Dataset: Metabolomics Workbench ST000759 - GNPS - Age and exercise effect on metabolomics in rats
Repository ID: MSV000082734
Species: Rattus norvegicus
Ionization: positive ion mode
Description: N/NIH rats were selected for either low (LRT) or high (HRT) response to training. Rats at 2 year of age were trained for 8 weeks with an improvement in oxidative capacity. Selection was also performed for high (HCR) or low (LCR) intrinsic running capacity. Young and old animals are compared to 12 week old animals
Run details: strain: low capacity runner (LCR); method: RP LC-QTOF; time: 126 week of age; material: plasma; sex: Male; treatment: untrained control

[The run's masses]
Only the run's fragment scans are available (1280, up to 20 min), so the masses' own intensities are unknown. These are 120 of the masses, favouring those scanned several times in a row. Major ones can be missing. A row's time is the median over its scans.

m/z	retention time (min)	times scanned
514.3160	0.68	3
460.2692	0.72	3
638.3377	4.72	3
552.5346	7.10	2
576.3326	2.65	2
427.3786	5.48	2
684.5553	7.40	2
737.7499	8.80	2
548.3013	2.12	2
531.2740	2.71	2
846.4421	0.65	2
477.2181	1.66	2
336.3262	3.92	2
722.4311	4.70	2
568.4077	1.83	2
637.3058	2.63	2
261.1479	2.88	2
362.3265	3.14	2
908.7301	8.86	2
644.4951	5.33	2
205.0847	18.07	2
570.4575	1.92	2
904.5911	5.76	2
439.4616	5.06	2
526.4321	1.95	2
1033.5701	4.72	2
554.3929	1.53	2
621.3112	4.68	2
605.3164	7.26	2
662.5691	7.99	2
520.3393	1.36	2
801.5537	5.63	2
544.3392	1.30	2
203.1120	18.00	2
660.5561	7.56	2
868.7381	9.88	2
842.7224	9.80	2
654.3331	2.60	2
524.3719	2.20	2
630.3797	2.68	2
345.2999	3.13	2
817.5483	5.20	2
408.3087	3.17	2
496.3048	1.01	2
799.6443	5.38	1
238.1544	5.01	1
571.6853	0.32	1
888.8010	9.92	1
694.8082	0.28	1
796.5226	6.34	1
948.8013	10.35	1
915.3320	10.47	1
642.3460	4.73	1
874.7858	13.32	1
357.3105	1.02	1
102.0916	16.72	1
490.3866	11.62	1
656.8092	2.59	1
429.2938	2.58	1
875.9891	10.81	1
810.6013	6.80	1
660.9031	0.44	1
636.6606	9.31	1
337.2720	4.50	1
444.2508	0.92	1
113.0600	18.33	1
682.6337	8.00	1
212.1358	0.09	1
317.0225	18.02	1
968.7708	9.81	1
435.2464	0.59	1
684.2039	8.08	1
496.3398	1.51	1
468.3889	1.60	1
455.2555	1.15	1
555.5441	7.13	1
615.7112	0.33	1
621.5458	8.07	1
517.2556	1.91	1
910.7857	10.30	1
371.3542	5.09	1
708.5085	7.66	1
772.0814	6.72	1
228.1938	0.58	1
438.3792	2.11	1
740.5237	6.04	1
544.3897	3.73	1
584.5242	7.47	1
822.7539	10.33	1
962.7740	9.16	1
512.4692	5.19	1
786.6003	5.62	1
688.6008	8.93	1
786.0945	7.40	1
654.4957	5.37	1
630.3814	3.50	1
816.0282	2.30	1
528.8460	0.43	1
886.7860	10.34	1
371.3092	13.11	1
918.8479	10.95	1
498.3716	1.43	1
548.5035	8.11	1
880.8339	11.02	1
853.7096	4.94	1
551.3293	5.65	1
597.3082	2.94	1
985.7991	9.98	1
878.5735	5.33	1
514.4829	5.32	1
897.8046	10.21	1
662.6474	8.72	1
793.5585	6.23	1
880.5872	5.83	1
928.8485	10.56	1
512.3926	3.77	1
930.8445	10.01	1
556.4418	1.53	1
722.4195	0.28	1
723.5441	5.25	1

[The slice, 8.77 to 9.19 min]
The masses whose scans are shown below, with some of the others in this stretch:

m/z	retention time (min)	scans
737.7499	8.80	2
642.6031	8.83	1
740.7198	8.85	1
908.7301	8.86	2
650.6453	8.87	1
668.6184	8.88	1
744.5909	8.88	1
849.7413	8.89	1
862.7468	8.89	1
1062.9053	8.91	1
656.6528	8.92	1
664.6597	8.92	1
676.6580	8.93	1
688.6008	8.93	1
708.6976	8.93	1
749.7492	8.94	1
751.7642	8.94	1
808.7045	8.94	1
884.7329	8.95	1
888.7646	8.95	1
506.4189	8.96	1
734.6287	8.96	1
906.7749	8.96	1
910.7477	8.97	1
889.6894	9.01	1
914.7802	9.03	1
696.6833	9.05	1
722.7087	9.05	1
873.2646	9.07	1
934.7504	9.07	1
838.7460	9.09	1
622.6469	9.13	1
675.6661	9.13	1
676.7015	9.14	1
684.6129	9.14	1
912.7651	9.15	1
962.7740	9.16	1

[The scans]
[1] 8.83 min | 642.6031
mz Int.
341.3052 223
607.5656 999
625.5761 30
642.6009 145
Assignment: Fragments are those of a diacylglycerol. Mass fits DG 18:0_18:0, C39H76O5, as [M+NH4]+.

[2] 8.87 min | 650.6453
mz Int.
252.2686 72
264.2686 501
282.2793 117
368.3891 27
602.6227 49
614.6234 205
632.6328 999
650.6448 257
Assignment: [M+H]+ of Cer 18:1;O2/24:0, C42H83NO3 (rule-based lipid annotation). Double-bond positions are not determined.

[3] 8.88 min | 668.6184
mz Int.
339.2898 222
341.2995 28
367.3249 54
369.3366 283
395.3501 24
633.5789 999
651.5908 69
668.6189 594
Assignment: diacylglycerol; DG 18:1_20:0; C41H78O5; [M+NH4]+. Double-bond positions are not determined.

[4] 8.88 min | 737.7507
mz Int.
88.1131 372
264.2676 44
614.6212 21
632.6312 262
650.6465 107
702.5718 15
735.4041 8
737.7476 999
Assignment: Small ions: 88.1131 C5H14N+. Formula candidates: C47H97N2O3+, score 0.38. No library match.

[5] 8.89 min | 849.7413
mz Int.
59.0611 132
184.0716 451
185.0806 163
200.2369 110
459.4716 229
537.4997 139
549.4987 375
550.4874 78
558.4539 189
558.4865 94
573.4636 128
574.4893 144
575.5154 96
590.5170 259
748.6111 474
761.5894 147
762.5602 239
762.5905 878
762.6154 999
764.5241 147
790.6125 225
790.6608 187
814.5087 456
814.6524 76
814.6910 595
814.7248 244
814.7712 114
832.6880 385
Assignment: Ion formula probably C48H102N2O7P+.

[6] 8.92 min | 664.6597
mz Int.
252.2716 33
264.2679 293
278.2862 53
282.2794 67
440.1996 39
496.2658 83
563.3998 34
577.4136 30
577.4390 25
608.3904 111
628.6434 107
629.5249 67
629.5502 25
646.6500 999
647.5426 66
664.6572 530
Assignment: Neutral losses: H2O to 646.6500. C43H86NO3+; most likely C43H85NO3 as [M+H]+. No structure assigned. Estimated probability 0.82. Likely class: Sphingolipids. This scan alone may not settle the call.

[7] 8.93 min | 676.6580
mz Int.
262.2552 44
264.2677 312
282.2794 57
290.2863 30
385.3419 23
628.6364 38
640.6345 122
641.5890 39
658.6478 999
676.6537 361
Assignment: Cer 18:1;O2/26:1, C44H85NO3, [M+H]+; ceramide by its class-specific fragments.

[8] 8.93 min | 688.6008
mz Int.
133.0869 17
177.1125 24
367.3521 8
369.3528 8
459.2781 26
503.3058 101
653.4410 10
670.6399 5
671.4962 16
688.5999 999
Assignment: Elutes with scan 2, and the two masses fit one molecule, C42H83NO3, as [M+H]+ there and [M+K]+ here. So this ion is probably C42H83KNO3+.

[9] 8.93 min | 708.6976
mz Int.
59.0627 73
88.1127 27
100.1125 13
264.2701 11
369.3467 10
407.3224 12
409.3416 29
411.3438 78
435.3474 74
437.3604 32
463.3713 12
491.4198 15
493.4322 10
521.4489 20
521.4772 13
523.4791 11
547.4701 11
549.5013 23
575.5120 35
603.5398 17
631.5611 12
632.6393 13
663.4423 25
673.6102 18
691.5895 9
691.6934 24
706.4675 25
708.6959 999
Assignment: Small ions: 100.1125 C6H14N+, 88.1127 C5H14N+. No formula scored well. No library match.

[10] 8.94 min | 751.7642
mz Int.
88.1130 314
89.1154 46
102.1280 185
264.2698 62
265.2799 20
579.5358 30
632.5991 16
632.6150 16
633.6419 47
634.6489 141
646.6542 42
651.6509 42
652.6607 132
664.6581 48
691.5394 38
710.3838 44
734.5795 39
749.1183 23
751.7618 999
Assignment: Small ions: 102.1280 C6H16N+, 88.1130 C5H14N+. Formula candidates: C48H99N2O3+, score 0.35. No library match.

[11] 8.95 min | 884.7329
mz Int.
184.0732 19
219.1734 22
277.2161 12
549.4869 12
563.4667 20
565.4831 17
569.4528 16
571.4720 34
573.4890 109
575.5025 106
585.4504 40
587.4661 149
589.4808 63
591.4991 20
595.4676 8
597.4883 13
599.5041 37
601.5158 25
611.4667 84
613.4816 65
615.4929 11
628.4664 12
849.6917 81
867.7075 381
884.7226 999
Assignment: Neutral losses: NH3 to 867.7075. C55H98NO7+; most likely C55H94O7 as [M+NH4]+. No structure assigned. Estimated probability 0.96.

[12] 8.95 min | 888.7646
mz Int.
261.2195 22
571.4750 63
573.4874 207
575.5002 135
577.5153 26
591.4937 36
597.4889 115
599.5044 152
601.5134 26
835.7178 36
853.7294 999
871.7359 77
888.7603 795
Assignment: C55H102NO7+; most likely C55H98O7 as [M+NH4]+. No structure assigned. Estimated probability 0.99.

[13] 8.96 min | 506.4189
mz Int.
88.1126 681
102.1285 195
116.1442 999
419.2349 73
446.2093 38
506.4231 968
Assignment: Small ions: 116.1442 C7H18N+, 102.1285 C6H16N+, 88.1126 C5H14N+. Formula candidates: C31H56NO4+, score 0.61. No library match.

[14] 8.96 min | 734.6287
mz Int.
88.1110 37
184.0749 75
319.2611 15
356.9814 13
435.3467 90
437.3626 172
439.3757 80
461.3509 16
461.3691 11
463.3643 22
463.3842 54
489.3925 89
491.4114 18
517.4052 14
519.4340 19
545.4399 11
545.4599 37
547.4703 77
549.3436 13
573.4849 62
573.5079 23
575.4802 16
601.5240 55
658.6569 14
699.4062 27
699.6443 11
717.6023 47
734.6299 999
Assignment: Precursor ion composition C45H84NO6+; no structure assigned.

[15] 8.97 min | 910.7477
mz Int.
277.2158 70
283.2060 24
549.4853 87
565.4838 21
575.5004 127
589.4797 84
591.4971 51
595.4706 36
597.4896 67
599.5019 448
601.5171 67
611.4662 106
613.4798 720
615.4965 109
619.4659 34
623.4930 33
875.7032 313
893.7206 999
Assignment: Ion formula C55H101NNaO7+; adduct and structure open. Another ion of the same compound would help confirm this. Estimated probability 0.97.

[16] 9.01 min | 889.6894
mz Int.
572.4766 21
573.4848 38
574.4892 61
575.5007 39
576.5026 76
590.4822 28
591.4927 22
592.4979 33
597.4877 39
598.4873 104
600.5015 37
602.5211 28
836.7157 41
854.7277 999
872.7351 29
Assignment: Appears at about the same time as scan 11, and the two masses fit one molecule, C55H94O7, as [M+NH4]+ there and [M+Na]+ here. The ion is then C55H94NaO7+.

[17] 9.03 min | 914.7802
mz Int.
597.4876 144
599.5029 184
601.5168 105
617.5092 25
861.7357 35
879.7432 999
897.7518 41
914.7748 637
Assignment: Neutral losses: H2O + NH3 to 879.7432. No formula scored well. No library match.

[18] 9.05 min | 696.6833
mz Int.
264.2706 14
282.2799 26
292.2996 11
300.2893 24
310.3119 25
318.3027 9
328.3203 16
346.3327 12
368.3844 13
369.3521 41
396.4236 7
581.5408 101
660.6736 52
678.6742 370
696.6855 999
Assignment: Neutral losses: H2O to 678.6742. A weak lead: Cer 44:0;O3, C44H89NO4, [M+H]+. Estimated probability 0.65.

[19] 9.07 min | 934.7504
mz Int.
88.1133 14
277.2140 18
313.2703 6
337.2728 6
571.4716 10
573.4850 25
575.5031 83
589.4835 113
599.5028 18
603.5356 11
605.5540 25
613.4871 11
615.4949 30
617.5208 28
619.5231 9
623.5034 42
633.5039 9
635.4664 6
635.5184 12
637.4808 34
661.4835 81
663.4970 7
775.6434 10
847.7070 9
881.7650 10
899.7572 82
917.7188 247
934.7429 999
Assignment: Ion formula probably C57H101NNaO7+. Another ion of the same compound would help confirm this. Estimated probability 0.76.

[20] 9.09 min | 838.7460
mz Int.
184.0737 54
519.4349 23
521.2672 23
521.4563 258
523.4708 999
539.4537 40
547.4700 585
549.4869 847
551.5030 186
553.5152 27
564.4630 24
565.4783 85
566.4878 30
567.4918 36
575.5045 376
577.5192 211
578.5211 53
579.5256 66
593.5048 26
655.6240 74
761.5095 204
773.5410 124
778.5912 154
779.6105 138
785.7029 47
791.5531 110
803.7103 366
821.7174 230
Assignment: Neutral losses: NH3 to 821.7174, H2O + NH3 to 803.7103. C51H100NO7+; most likely C51H96O7 as [M+NH4]+. No structure assigned. Estimated probability 0.90. Likely class: Glycerolipids.

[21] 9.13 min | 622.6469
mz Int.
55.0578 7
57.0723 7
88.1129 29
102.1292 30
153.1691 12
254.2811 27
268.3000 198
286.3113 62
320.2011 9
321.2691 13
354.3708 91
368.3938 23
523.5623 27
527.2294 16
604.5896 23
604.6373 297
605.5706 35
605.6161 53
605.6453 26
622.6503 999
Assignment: Neutral losses: H2O to 604.6373. Small ions: 88.1129 C5H14N+. No formula scored well. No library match.

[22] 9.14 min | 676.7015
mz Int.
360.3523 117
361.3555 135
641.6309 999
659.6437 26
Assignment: Reads as inorganic or metal-containing ion. Estimated probability 0.80.

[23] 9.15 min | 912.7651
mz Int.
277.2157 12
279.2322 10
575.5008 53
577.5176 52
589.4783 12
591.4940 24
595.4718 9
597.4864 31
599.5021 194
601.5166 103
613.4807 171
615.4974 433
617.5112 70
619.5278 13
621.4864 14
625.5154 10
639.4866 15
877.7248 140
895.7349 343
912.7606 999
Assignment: Ion formula probably C57H102NO7+.

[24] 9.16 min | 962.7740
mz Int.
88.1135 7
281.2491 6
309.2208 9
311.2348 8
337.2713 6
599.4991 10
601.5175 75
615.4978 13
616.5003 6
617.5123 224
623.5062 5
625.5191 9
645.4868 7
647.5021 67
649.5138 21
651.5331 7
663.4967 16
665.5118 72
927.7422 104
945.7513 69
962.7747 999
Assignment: Neutral losses: NH3 to 945.7513, H2O + NH3 to 927.7422. Ion formula probably C59H105NNaO7+. Another ion of the same compound would help confirm this. Estimated probability 0.72.

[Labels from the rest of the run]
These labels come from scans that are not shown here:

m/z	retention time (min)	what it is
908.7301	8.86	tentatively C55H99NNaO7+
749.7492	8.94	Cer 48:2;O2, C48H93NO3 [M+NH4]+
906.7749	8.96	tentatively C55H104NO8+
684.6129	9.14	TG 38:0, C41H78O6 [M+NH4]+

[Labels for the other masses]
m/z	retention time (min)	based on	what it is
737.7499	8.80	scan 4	not assigned
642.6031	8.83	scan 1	DG 18:0_18:0, C39H76O5 [M+NH4]+
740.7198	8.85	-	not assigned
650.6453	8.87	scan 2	Cer 18:1;O2/24:0, C42H83NO3 [M+H]+
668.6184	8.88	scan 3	DG 18:1_20:0, C41H78O5 [M+NH4]+
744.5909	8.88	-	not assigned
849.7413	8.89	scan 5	tentatively C48H102N2O7P+
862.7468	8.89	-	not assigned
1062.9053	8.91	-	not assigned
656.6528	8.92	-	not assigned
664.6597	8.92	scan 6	probably C43H85NO3 [M+H]+
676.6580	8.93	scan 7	Cer 18:1;O2/26:1, C44H85NO3 [M+H]+
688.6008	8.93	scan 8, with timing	probably [M+K]+ of the molecule that gives 650.6453 (Cer 18:1;O2/24:0)
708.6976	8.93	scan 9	not assigned
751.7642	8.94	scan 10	not assigned
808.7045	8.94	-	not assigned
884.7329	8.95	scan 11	probably C55H94O7 [M+NH4]+
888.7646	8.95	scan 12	probably C55H98O7 [M+NH4]+
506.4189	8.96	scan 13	not assigned
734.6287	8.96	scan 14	C45H84NO6+
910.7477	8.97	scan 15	probably C55H101NNaO7+
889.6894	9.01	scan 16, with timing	probably [M+Na]+ of the molecule that gives 884.7329 (C55H94O7)
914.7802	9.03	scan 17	not assigned
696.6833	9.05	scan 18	tentatively Cer 44:0;O3, C44H89NO4 [M+H]+
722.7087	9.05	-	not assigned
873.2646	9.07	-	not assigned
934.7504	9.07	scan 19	tentatively C57H101NNaO7+
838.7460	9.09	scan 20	probably C51H96O7 [M+NH4]+
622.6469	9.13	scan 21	not assigned
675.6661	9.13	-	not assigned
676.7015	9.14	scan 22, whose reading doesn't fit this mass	not assigned
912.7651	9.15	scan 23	tentatively C57H102NO7+
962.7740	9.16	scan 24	tentatively C59H105NNaO7+

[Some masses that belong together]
- At 8.87 min, 2 masses probably come from one molecule, Cer 18:1;O2/24:0 (C42H83NO3): 650.6453 [M+H]+ and 688.6008 [M+K]+.
- At 8.95 min, 2 masses probably come from one molecule, C55H94O7: 884.7329 [M+NH4]+ and 889.6894 [M+Na]+.